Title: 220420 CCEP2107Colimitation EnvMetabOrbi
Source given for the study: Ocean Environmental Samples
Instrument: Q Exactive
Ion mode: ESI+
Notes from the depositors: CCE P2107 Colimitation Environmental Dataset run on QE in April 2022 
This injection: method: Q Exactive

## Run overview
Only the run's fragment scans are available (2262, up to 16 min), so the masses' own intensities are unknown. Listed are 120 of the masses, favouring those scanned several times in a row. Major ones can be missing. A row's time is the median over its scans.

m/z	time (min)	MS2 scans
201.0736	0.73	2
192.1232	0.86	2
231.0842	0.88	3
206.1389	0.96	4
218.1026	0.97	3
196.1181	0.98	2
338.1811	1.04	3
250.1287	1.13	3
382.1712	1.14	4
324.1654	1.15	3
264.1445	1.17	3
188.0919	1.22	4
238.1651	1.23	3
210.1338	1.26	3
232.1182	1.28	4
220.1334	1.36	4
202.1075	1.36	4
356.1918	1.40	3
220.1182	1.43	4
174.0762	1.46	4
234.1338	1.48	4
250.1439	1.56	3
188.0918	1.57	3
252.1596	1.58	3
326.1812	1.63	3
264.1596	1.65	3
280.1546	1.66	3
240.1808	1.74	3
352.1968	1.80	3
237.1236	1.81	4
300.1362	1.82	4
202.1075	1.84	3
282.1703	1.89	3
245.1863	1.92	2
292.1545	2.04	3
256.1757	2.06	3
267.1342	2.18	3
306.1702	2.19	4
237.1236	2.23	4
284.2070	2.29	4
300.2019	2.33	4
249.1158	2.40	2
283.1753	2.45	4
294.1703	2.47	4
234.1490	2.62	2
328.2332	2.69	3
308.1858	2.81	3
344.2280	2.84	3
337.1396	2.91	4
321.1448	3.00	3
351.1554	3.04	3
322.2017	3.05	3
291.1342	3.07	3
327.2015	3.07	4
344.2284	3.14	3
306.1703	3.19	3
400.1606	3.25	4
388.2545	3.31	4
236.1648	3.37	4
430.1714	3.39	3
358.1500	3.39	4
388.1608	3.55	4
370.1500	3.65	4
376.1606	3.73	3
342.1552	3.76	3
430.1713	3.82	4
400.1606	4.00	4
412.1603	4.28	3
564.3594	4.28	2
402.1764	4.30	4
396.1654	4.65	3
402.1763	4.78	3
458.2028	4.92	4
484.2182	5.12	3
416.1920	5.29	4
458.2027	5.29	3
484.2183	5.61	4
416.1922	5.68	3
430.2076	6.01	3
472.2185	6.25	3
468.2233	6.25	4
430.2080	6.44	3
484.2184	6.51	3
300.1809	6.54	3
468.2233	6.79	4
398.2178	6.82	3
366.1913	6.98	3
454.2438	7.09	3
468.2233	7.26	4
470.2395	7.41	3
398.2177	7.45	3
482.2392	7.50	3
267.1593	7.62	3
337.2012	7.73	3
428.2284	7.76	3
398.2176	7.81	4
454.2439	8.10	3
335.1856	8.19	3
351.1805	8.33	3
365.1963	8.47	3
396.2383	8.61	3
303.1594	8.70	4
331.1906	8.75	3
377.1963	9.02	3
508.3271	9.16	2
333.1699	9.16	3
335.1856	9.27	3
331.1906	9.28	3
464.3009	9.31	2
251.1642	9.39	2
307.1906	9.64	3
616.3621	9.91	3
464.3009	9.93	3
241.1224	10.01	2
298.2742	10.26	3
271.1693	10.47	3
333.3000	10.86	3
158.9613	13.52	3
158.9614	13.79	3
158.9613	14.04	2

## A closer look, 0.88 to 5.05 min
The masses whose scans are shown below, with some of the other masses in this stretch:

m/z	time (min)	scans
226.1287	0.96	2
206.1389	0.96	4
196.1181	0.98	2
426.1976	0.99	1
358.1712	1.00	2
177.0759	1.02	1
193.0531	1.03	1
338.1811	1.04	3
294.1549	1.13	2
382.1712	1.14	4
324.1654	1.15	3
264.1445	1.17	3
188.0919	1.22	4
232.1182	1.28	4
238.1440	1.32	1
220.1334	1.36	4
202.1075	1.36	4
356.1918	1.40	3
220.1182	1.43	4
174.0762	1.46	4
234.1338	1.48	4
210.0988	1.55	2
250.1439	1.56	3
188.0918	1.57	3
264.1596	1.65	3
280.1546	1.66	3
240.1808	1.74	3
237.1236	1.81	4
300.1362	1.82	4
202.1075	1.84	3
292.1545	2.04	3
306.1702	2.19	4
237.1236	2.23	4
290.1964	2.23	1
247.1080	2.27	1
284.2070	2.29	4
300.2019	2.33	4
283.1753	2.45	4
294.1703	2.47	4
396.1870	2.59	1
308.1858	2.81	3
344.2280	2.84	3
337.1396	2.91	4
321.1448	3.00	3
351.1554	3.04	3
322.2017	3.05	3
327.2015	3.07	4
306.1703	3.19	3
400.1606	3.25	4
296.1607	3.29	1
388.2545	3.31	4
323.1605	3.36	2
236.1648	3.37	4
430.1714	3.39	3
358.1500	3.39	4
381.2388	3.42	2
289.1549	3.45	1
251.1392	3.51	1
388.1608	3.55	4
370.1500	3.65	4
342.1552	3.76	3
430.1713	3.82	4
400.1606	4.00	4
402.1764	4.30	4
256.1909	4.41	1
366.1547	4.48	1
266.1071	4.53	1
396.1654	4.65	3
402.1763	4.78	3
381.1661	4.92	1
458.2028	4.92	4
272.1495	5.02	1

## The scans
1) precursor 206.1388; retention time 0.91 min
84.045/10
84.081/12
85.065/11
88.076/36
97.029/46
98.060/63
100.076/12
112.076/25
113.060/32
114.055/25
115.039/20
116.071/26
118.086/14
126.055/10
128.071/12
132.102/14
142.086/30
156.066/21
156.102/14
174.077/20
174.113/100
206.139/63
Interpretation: The ion is C9H20NO4+.
Peak assignments: m/z 206.139 C9H20NO4+ precursor; m/z 174.113 C8H16NO3+ loss of CH4O; m/z 156.102 C8H14NO2+; m/z 142.086 C7H12NO2+; m/z 132.102 C6H14NO2+ loss of C3H6O2; m/z 128.071 C6H10NO2+; m/z 126.055 C6H8NO2+; m/z 118.086 C5H12NO2+ loss of C4H8O2; m/z 116.071 C5H10NO2+ loss of C4H10O2; m/z 113.060 C6H9O2+; m/z 112.076 C6H10NO+; m/z 100.076 C5H10NO+ loss of C4H10O3; m/z 98.060 C5H8NO+; m/z 97.029 C5H5O2+; m/z 88.076 C4H10NO+ loss of C5H10O3; m/z 85.065 C5H9O+ loss of C4H11NO3; m/z 84.081 C5H10N+ loss of C4H10O4; m/z 84.045 C4H6NO+

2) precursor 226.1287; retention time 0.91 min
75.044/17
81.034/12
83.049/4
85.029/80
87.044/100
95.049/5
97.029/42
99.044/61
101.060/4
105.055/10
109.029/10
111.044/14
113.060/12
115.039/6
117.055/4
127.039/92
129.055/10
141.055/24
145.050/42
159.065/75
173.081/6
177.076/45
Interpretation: Ion C8H20NO6+, likely [M+NH4]+ of C8H16O6; structure open. Likely class: Organooxygen compounds.
Peak assignments: m/z 177.076 C7H13O5+; m/z 173.081 C8H13O4+ loss of 2 H2O + NH3; m/z 159.065 C7H11O4+; m/z 145.050 C6H9O4+; m/z 141.055 C7H9O3+; m/z 129.055 C6H9O3+; m/z 127.039 C6H7O3+; m/z 117.055 C5H9O3+; m/z 115.039 C5H7O3+; m/z 113.060 C6H9O2+; m/z 111.044 C6H7O2+; m/z 109.029 C6H5O2+; m/z 105.055 C4H9O3+ loss of C4H11NO3; m/z 101.060 C5H9O2+; m/z 99.044 C5H7O2+; m/z 97.029 C5H5O2+; m/z 95.049 C6H7O+; m/z 87.044 C4H7O2+; m/z 85.029 C4H5O2+; m/z 81.034 C5H5O+; m/z 75.044 C3H7O2+ loss of C5H13NO4

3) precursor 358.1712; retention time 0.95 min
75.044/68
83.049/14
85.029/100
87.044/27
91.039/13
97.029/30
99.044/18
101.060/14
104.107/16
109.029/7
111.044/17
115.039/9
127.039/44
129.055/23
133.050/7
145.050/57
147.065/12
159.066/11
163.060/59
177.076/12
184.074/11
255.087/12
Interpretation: Ion C13H28NO10+, likely [M+NH4]+ of C13H24O10; structure open. Likely class: Organooxygen compounds.
Peak assignments: m/z 255.087 C12H15O6+; m/z 177.076 C7H13O5+ loss of C6H15NO5; m/z 163.060 C6H11O5+ loss of C7H17NO5; m/z 159.066 C7H11O4+; m/z 147.065 C6H11O4+; m/z 145.050 C6H9O4+; m/z 133.050 C5H9O4+; m/z 129.055 C6H9O3+; m/z 127.039 C6H7O3+; m/z 115.039 C5H7O3+; m/z 111.044 C6H7O2+; m/z 109.029 C6H5O2+; m/z 101.060 C5H9O2+; m/z 99.044 C5H7O2+; m/z 97.029 C5H5O2+; m/z 91.039 C3H7O3+; m/z 87.044 C4H7O2+; m/z 85.029 C4H5O2+; m/z 83.049 C5H7O+; m/z 75.044 C3H7O2+

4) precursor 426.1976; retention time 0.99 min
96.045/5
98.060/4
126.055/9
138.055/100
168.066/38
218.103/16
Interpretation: Ion C17H32NO11+, likely [M+H]+ of C17H31NO11; structure open. Likely class: Organooxygen compounds.
Peak assignments: m/z 218.103 C9H16NO5+; m/z 168.066 C8H10NO3+; m/z 138.055 C7H8NO2+; m/z 126.055 C6H8NO2+; m/z 96.045 C5H6NO+

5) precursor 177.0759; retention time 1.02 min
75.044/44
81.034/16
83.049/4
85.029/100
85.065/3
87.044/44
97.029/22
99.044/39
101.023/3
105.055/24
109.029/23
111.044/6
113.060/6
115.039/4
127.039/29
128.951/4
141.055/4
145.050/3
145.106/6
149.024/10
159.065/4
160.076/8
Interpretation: The ion is C7H13O5+. Possibly formed in the source.
Peak assignments: m/z 127.039 C6H7O3+; m/z 115.039 C5H7O3+ loss of C2H6O2; m/z 113.060 C6H9O2+ loss of CH2O2 + H2O; m/z 111.044 C6H7O2+; m/z 109.029 C6H5O2+; m/z 105.055 C4H9O3+ loss of C3H4O2; m/z 99.044 C5H7O2+ loss of C2H6O3; m/z 97.029 C5H5O2+; m/z 87.044 C4H7O2+ loss of C3H6O3; m/z 85.029 C4H5O2+ loss of C3H8O3; m/z 81.034 C5H5O+; m/z 75.044 C3H7O2+ loss of C4H6O3

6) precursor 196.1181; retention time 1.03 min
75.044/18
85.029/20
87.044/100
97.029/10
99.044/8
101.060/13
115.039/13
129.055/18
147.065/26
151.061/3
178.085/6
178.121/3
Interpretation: Ion C7H18NO5+, likely [M+NH4]+ of C7H14O5; structure open. Likely class: Organooxygen compounds.
Peak assignments: m/z 147.065 C6H11O4+; m/z 129.055 C6H9O3+; m/z 115.039 C5H7O3+; m/z 101.060 C5H9O2+; m/z 99.044 C5H7O2+; m/z 97.029 C5H5O2+; m/z 87.044 C4H7O2+; m/z 85.029 C4H5O2+; m/z 75.044 C3H7O2+ loss of C4H11NO3
Candidates for C7H14O5 [M+NH4]+, with the chance of each: 2-(dimethoxymethyl)oxolane-3,4-diol, COC(OC)C1OCC(O)C1O (4%); 5-(hydroxymethyl)-2,4-dimethoxyoxolan-3-ol, COC1OC(CO)C(OC)C1O (3%); 2-(hydroxymethyl)-4,5-dimethoxyoxolan-3-ol, COC1OC(CO)C(O)C1OC (3%); not listed (90%)

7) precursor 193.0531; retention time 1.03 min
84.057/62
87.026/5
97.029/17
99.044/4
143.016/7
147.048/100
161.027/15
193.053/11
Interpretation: Ion C7H13O4S+, likely [M+H]+ of C7H12O4S; structure open.
Peak assignments: m/z 193.053 C7H13O4S+ precursor; m/z 161.027 C6H9O3S+ loss of CH4O; m/z 147.048 C6H11O2S+ loss of CH2O2; m/z 143.016 C6H7O2S+; m/z 97.029 C5H5O2+; m/z 87.026 C4H7S+ loss of C3H6O4

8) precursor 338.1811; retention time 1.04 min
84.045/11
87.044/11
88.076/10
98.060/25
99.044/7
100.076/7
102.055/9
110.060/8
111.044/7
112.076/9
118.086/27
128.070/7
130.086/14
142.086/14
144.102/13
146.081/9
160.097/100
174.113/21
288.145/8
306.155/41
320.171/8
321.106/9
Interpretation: The ion is C14H28NO8+. Likely class: Organooxygen compounds.
Peak assignments: m/z 320.171 C14H26NO7+ loss of H2O; m/z 306.155 C13H24NO7+ loss of CH4O; m/z 288.145 C13H22NO6+; m/z 174.113 C8H16NO3+ loss of C6H12O5; m/z 160.097 C7H14NO3+ loss of C7H14O5; m/z 146.081 C6H12NO3+ loss of C8H16O5; m/z 144.102 C7H14NO2+ loss of C7H14O6; m/z 142.086 C7H12NO2+ loss of C7H16O6; m/z 130.086 C6H12NO2+; m/z 128.070 C6H10NO2+; m/z 118.086 C5H12NO2+; m/z 112.076 C6H10NO+; m/z 111.044 C6H7O2+; m/z 110.060 C6H8NO+; m/z 102.055 C4H8NO2+; m/z 100.076 C5H10NO+; m/z 99.044 C5H7O2+; m/z 98.060 C5H8NO+; m/z 88.076 C4H10NO+; m/z 87.044 C4H7O2+; m/z 84.045 C4H6NO+

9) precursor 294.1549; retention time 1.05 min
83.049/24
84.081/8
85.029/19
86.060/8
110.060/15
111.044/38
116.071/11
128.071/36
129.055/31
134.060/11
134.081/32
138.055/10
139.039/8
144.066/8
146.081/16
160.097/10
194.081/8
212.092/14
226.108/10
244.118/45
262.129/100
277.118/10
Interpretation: The ion is C12H24NO7+. Likely class: Organooxygen compounds.
Peak assignments: m/z 262.129 C11H20NO6+ loss of CH4O; m/z 244.118 C11H18NO5+; m/z 226.108 C11H16NO4+; m/z 212.092 C10H14NO4+; m/z 194.081 C10H12NO3+; m/z 160.097 C7H14NO3+ loss of C5H10O4; m/z 146.081 C6H12NO3+ loss of C6H12O4; m/z 144.066 C6H10NO3+ loss of C6H14O4; m/z 139.039 C7H7O3+; m/z 138.055 C7H8NO2+; m/z 134.081 C5H12NO3+ loss of C7H12O4; m/z 134.060 C8H8NO+; m/z 129.055 C6H9O3+ loss of C6H15NO4; m/z 128.071 C6H10NO2+ loss of C6H14O5; m/z 116.071 C5H10NO2+ loss of C7H14O5; m/z 111.044 C6H7O2+; m/z 110.060 C6H8NO+; m/z 86.060 C4H8NO+; m/z 85.029 C4H5O2+; m/z 84.081 C5H10N+; m/z 83.049 C5H7O+

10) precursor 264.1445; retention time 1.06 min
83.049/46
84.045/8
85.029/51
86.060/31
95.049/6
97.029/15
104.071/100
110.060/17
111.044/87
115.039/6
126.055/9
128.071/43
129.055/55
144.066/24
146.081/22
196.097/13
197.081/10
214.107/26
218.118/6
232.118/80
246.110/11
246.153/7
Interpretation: Ion C11H22NO6+, likely [M+H]+ of C11H21NO6; structure open. Likely class: Organooxygen compounds.
Peak assignments: m/z 232.118 C10H18NO5+ loss of CH4O; m/z 214.107 C10H16NO4+; m/z 197.081 C10H13O4+; m/z 196.097 C10H14NO3+; m/z 146.081 C6H12NO3+ loss of C5H10O3; m/z 144.066 C6H10NO3+ loss of C5H12O3; m/z 129.055 C6H9O3+ loss of C5H13NO3; m/z 128.071 C6H10NO2+ loss of C5H12O4; m/z 126.055 C6H8NO2+; m/z 115.039 C5H7O3+ loss of C6H15NO3; m/z 111.044 C6H7O2+; m/z 110.060 C6H8NO+; m/z 104.071 C4H10NO2+ loss of C7H12O4; m/z 97.029 C5H5O2+; m/z 95.049 C6H7O+; m/z 86.060 C4H8NO+ loss of C7H14O5; m/z 85.029 C4H5O2+ loss of C7H17NO4; m/z 84.045 C4H6NO+ loss of C7H16O5; m/z 83.049 C5H7O+ loss of C6H15NO5

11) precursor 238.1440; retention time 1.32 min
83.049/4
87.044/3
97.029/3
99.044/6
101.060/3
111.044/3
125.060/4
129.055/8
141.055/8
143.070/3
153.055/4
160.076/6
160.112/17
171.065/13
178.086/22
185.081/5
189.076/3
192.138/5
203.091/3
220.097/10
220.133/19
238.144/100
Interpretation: Ion C13H20NO3+, likely [M+H]+ of C13H19NO3; structure open.
Peak assignments: m/z 238.144 C13H20NO3+ precursor; m/z 220.133 C13H18NO2+ loss of H2O; m/z 192.138 C12H18NO+ loss of CH2O2; m/z 178.086 C10H12NO2+ loss of C3H8O; m/z 160.112 C11H14N+ loss of C2H6O3; m/z 160.076 C10H10NO+; m/z 153.055 C8H9O3+ loss of C5H11N; m/z 143.070 C7H11O3+ loss of C6H9N; m/z 141.055 C7H9O3+ loss of C6H11N; m/z 129.055 C6H9O3+ loss of C7H11N; m/z 125.060 C7H9O2+ loss of C6H11NO; m/z 111.044 C6H7O2+ loss of C7H13NO; m/z 101.060 C5H9O2+ loss of C8H11NO; m/z 99.044 C5H7O2+ loss of C8H13NO; m/z 97.029 C5H5O2+ loss of C8H15NO; m/z 87.044 C4H7O2+ loss of C9H13NO; m/z 83.049 C5H7O+ loss of C8H13NO2

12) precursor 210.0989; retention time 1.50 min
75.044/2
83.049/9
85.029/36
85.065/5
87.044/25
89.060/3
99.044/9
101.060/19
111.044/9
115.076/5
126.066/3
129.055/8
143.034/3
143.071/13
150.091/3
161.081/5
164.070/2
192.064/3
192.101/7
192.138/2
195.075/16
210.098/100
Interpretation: Ion C8H12N5O2+, likely [M+H]+ of C8H11N5O2; structure open.
Peak assignments: m/z 210.098 C8H12N5O2+ precursor; m/z 195.075 C7H9N5O2+•; m/z 126.066 C5H8N3O+ loss of C3H4N2O; m/z 101.060 C5H9O2+ loss of C3H3N5; m/z 99.044 C5H7O2+ loss of C3H5N5; m/z 87.044 C4H7O2+ loss of C4H5N5; m/z 85.065 C5H9O+ loss of C3H3N5O; m/z 85.029 C4H5O2+ loss of C4H7N5; m/z 83.049 C5H7O+ loss of C3H5N5O; m/z 75.044 C3H7O2+ loss of C5H5N5

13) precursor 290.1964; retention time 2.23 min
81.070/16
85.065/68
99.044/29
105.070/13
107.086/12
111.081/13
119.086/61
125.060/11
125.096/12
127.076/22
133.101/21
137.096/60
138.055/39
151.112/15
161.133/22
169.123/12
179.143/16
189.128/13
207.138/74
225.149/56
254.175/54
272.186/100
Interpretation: The ion is C14H28NO5+.
Peak assignments: m/z 272.186 C14H26NO4+ loss of H2O; m/z 254.175 C14H24NO3+ loss of 2 H2O; m/z 225.149 C13H21O3+; m/z 207.138 C13H19O2+; m/z 189.128 C13H17O+; m/z 179.143 C12H19O+; m/z 169.123 C10H17O2+ loss of C4H11NO3; m/z 161.133 C12H17+; m/z 151.112 C10H15O+; m/z 138.055 C7H8NO2+; m/z 137.096 C9H13O+; m/z 133.101 C10H13+; m/z 127.076 C7H11O2+ loss of C7H17NO3; m/z 125.096 C8H13O+ loss of C6H15NO4; m/z 125.060 C7H9O2+; m/z 119.086 C9H11+; m/z 111.081 C7H11O+ loss of C7H17NO4; m/z 107.086 C8H11+; m/z 105.070 C8H9+; m/z 99.044 C5H7O2+ loss of C9H21NO3; m/z 85.065 C5H9O+; m/z 81.070 C6H9+

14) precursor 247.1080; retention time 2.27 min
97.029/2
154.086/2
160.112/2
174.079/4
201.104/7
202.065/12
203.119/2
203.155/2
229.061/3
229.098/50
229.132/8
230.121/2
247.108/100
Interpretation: Ion C13H15N2O3+, likely [M+H]+ of C13H14N2O3; structure open.
Peak assignments: m/z 247.108 C13H15N2O3+ precursor; m/z 229.098 C13H13N2O2+ loss of H2O; m/z 154.086 C8H12NO2+ loss of C5H3NO

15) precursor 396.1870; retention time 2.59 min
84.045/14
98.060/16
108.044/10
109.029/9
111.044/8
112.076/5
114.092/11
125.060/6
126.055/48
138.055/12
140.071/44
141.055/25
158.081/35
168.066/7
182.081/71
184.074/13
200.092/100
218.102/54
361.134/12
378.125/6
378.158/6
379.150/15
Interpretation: Ion C16H30NO10+, likely [M+H]+ of C16H29NO10; structure open. Likely class: Organooxygen compounds.
Peak assignments: m/z 218.102 C9H16NO5+ loss of C7H14O5; m/z 200.092 C9H14NO4+ loss of C7H16O6; m/z 182.081 C9H12NO3+; m/z 168.066 C8H10NO3+; m/z 158.081 C7H12NO3+; m/z 141.055 C7H9O3+; m/z 140.071 C7H10NO2+; m/z 138.055 C7H8NO2+; m/z 126.055 C6H8NO2+; m/z 125.060 C7H9O2+; m/z 114.092 C6H12NO+; m/z 112.076 C6H10NO+; m/z 111.044 C6H7O2+; m/z 109.029 C6H5O2+; m/z 108.044 C6H6NO+; m/z 98.060 C5H8NO+; m/z 84.045 C4H6NO+

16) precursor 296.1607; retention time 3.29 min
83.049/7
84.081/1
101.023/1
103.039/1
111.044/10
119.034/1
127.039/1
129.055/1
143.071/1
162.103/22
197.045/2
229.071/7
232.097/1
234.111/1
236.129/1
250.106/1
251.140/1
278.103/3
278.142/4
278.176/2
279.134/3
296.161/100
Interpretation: Tentative composition C14H22N3O4+. This ion alone may not settle the call.
Peak assignments: m/z 296.161 C14H22N3O4+ precursor; m/z 279.134 C14H19N2O4+ loss of NH3; m/z 251.140 C13H19N2O3+ loss of CH3NO; m/z 236.129 C13H18NO3+ loss of CH4N2O; m/z 232.097 C13H14NO3+; m/z 162.103 C9H12N3+ loss of C5H10O4; m/z 143.071 C7H11O3+ loss of C7H11N3O; m/z 129.055 C6H9O3+ loss of C8H13N3O; m/z 127.039 C6H7O3+ loss of C8H15N3O; m/z 119.034 C4H7O4+ loss of C10H15N3; m/z 111.044 C6H7O2+ loss of C8H15N3O2; m/z 103.039 C4H7O3+ loss of C10H15N3O; m/z 101.023 C4H5O3+ loss of C10H17N3O; m/z 84.081 C5H10N+; m/z 83.049 C5H7O+

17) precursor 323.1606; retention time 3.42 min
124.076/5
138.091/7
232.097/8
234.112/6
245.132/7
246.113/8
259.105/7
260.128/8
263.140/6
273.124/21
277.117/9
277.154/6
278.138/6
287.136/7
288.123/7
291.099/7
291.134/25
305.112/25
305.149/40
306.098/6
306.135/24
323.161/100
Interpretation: The ion is C16H23N2O5+.
Peak assignments: m/z 323.161 C16H23N2O5+ precursor; m/z 306.135 C16H20NO5+ loss of NH3; m/z 305.149 C16H21N2O4+ loss of H2O; m/z 291.134 C15H19N2O4+ loss of CH4O; m/z 288.123 C16H18NO4+ loss of H2O + NH3; m/z 277.154 C15H21N2O3+ loss of CH2O2; m/z 273.124 C15H17N2O3+; m/z 263.140 C14H19N2O3+ loss of C2H4O2; m/z 260.128 C15H18NO3+ loss of CH5NO2; m/z 246.113 C14H16NO3+ loss of C2H7NO2; m/z 234.112 C13H16NO3+ loss of C3H7NO2; m/z 232.097 C13H14NO3+ loss of C3H9NO2; m/z 138.091 C8H12NO+ loss of C8H11NO4; m/z 124.076 C7H10NO+ loss of C9H13NO4

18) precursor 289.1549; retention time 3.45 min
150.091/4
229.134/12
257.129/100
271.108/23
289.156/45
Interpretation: The ion is C16H21N2O3+.
Peak assignments: m/z 289.156 C16H21N2O3+ precursor; m/z 257.129 C15H17N2O2+ loss of CH4O; m/z 229.134 C14H17N2O+ loss of C2H4O2

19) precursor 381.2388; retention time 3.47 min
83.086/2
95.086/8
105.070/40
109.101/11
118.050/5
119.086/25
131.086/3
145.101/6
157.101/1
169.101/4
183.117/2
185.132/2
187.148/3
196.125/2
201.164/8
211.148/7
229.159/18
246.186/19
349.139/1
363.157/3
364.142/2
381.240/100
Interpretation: Formula only (level 4): C20H32N2O5, [M+H]+.
Peak assignments: m/z 381.240 C20H33N2O5+ precursor; m/z 246.186 C16H24NO+ loss of C4H9NO4; m/z 229.159 C16H21O+ loss of C4H12N2O4; m/z 201.164 C15H21+ loss of C5H12N2O5; m/z 187.148 C14H19+ loss of C6H14N2O5; m/z 185.132 C14H17+ loss of C6H16N2O5; m/z 183.117 C14H15+; m/z 169.101 C13H13+; m/z 131.086 C10H11+; m/z 119.086 C9H11+; m/z 118.050 C4H8NO3+; m/z 109.101 C8H13+; m/z 105.070 C8H9+; m/z 95.086 C7H11+; m/z 83.086 C6H11+

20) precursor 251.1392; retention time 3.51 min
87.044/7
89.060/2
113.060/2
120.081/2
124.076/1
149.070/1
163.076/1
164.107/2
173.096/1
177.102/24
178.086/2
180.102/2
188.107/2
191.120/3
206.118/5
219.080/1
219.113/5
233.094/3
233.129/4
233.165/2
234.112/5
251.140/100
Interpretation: The ion is C13H19N2O3+.
Peak assignments: m/z 251.140 C13H19N2O3+ precursor; m/z 234.112 C13H16NO3+ loss of NH3; m/z 233.129 C13H17N2O2+ loss of H2O; m/z 219.113 C12H15N2O2+ loss of CH4O; m/z 206.118 C12H16NO2+ loss of CH3NO; m/z 188.107 C12H14NO+ loss of CH5NO2; m/z 180.102 C10H14NO2+ loss of C3H5NO; m/z 178.086 C10H12NO2+ loss of C3H7NO; m/z 177.102 C10H13N2O+ loss of C3H6O2; m/z 173.096 C12H13O+ loss of CH6N2O2; m/z 164.107 C10H14NO+ loss of C3H5NO2; m/z 163.076 C10H11O2+ loss of C3H8N2O; m/z 149.070 C8H9N2O+ loss of C5H10O2; m/z 124.076 C7H10NO+ loss of C6H9NO2; m/z 120.081 C8H10N+ loss of C5H9NO3; m/z 113.060 C6H9O2+ loss of C7H10N2O; m/z 87.044 C4H7O2+ loss of C9H12N2O

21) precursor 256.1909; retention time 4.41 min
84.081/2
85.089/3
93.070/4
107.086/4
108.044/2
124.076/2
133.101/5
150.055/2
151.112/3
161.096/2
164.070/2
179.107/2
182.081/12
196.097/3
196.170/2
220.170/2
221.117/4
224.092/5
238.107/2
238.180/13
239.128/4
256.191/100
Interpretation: The ion is C14H26NO3+. This ion alone may not settle the call.
Peak assignments: m/z 256.191 C14H26NO3+ precursor; m/z 238.180 C14H24NO2+ loss of H2O; m/z 220.170 C14H22NO+ loss of 2 H2O; m/z 196.170 C12H22NO+ loss of C2H4O2; m/z 179.107 C11H15O2+; m/z 161.096 C11H13O+; m/z 151.112 C10H15O+ loss of C4H11NO2; m/z 133.101 C10H13+; m/z 124.076 C7H10NO+ loss of C7H16O2; m/z 108.044 C6H6NO+; m/z 107.086 C8H11+ loss of C6H15NO3; m/z 93.070 C7H9+ loss of C7H17NO3; m/z 84.081 C5H10N+ loss of C9H16O3

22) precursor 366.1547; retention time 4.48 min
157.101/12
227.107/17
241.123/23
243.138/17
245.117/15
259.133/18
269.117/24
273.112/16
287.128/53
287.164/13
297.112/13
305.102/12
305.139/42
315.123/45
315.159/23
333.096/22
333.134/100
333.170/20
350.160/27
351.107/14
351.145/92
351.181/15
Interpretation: Tentative composition C18H24NO7+.

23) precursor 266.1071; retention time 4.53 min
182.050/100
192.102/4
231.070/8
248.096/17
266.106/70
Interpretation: The ion is C11H16N5OS+.
Peak assignments: m/z 266.106 C11H16N5OS+ precursor; m/z 248.096 C11H14N5S+ loss of H2O; m/z 231.070 C11H11N4S+ loss of H2O + NH3; m/z 182.050 C6H8N5S+ loss of C5H8O

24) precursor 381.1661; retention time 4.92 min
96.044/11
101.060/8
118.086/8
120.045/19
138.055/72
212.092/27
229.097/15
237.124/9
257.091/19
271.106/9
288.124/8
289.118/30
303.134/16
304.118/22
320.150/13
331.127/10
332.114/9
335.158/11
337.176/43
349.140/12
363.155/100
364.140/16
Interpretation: Ion C18H25N2O7+, likely [M+H]+ of C18H24N2O7; structure open.
Peak assignments: m/z 364.140 C18H22NO7+ loss of NH3; m/z 363.155 C18H23N2O6+ loss of H2O; m/z 349.140 C17H21N2O6+ loss of CH4O; m/z 337.176 C17H25N2O5+ loss of CO2; m/z 332.114 C17H18NO6+; m/z 320.150 C17H22NO5+ loss of CH3NO2; m/z 304.118 C16H18NO5+ loss of C2H7NO2; m/z 303.134 C16H19N2O4+ loss of C2H6O3; m/z 289.118 C15H17N2O4+ loss of C3H8O3; m/z 288.124 C16H18NO4+ loss of C2H7NO3; m/z 237.124 C12H17N2O3+ loss of C6H8O4; m/z 229.097 C13H13N2O2+ loss of C5H12O5; m/z 212.092 C10H14NO4+ loss of C8H11NO3; m/z 138.055 C7H8NO2+; m/z 120.045 C7H6NO+; m/z 118.086 C5H12NO2+; m/z 101.060 C5H9O2+; m/z 96.044 C5H6NO+

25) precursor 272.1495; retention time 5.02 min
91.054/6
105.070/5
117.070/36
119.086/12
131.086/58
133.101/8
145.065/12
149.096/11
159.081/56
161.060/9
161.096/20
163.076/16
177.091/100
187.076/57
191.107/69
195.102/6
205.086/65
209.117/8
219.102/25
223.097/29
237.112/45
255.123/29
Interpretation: Ion C13H22NO5+, likely [M+NH4]+ of C13H18O5; structure open.
Peak assignments: m/z 255.123 C13H19O5+ loss of NH3; m/z 237.112 C13H17O4+ loss of H2O + NH3; m/z 223.097 C12H15O4+; m/z 219.102 C13H15O3+ loss of 2 H2O + NH3; m/z 209.117 C12H17O3+ loss of CH5NO2; m/z 205.086 C12H13O3+; m/z 195.102 C11H15O3+ loss of C2H7NO2; m/z 191.107 C12H15O2+; m/z 187.076 C12H11O2+; m/z 177.091 C11H13O2+; m/z 163.076 C10H11O2+; m/z 161.096 C11H13O+; m/z 161.060 C10H9O2+; m/z 159.081 C11H11O+; m/z 149.096 C10H13O+ loss of C3H9NO4; m/z 145.065 C10H9O+; m/z 133.101 C10H13+ loss of C3H9NO5; m/z 131.086 C10H11+; m/z 119.086 C9H11+ loss of C4H11NO5; m/z 117.070 C9H9+; m/z 105.070 C8H9+ loss of C5H13NO5; m/z 91.054 C7H7+ loss of C6H15NO5

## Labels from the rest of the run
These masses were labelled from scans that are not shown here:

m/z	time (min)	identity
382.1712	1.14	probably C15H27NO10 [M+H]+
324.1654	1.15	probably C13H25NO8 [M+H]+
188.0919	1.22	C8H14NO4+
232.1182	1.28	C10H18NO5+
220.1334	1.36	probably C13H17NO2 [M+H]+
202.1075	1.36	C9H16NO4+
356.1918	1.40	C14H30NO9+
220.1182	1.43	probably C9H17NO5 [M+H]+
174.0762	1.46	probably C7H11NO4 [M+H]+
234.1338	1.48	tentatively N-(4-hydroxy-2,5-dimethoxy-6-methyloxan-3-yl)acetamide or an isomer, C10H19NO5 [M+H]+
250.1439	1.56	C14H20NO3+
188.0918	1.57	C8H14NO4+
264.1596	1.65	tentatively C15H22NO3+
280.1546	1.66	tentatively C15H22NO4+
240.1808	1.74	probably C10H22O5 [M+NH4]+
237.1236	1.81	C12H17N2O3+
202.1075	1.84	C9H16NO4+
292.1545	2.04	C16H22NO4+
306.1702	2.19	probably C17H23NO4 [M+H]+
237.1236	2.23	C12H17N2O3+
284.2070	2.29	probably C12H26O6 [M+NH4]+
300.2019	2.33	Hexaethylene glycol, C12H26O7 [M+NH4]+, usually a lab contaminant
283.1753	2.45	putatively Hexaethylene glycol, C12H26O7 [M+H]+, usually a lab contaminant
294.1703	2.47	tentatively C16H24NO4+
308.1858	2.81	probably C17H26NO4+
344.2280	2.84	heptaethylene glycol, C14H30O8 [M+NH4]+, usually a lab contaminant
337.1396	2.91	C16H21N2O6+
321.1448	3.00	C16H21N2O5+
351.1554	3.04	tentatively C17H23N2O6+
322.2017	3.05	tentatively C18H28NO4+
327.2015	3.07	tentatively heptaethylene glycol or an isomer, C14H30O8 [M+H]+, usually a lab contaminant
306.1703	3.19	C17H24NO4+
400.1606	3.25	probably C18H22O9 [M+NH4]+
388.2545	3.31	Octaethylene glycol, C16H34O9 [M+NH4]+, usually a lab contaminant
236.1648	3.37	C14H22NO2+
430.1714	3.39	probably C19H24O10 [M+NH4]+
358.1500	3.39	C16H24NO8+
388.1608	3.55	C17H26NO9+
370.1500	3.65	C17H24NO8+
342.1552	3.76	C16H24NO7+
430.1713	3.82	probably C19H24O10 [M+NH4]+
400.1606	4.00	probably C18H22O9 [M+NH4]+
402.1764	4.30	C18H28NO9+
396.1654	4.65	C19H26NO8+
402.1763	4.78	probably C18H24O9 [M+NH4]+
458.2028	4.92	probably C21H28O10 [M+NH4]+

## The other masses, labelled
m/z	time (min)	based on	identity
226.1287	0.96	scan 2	probably C8H16O6 [M+NH4]+
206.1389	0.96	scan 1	C9H20NO4+
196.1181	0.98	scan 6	probably C7H14O5 [M+NH4]+
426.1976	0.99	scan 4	probably C17H31NO11 [M+H]+
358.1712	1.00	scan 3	probably C13H24O10 [M+NH4]+
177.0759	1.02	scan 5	C7H13O5+
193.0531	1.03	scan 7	probably C7H12O4S [M+H]+
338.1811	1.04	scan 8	C14H28NO8+
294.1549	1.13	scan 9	C12H24NO7+
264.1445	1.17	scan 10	probably C11H21NO6 [M+H]+
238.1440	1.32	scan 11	probably C13H19NO3 [M+H]+
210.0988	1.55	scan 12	probably C8H11N5O2 [M+H]+
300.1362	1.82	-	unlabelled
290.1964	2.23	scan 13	C14H28NO5+
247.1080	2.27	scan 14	probably C13H14N2O3 [M+H]+
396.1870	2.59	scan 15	probably C16H29NO10 [M+H]+
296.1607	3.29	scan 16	tentatively C14H22N3O4+
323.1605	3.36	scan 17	C16H23N2O5+
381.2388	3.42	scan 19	probably C20H32N2O5 [M+H]+
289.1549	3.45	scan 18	C16H21N2O3+
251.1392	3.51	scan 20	C13H19N2O3+
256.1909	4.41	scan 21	probably C14H26NO3+
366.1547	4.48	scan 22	tentatively C18H24NO7+
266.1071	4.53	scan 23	C11H16N5OS+
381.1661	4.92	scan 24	probably C18H24N2O7 [M+H]+
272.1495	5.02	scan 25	probably C13H18O5 [M+NH4]+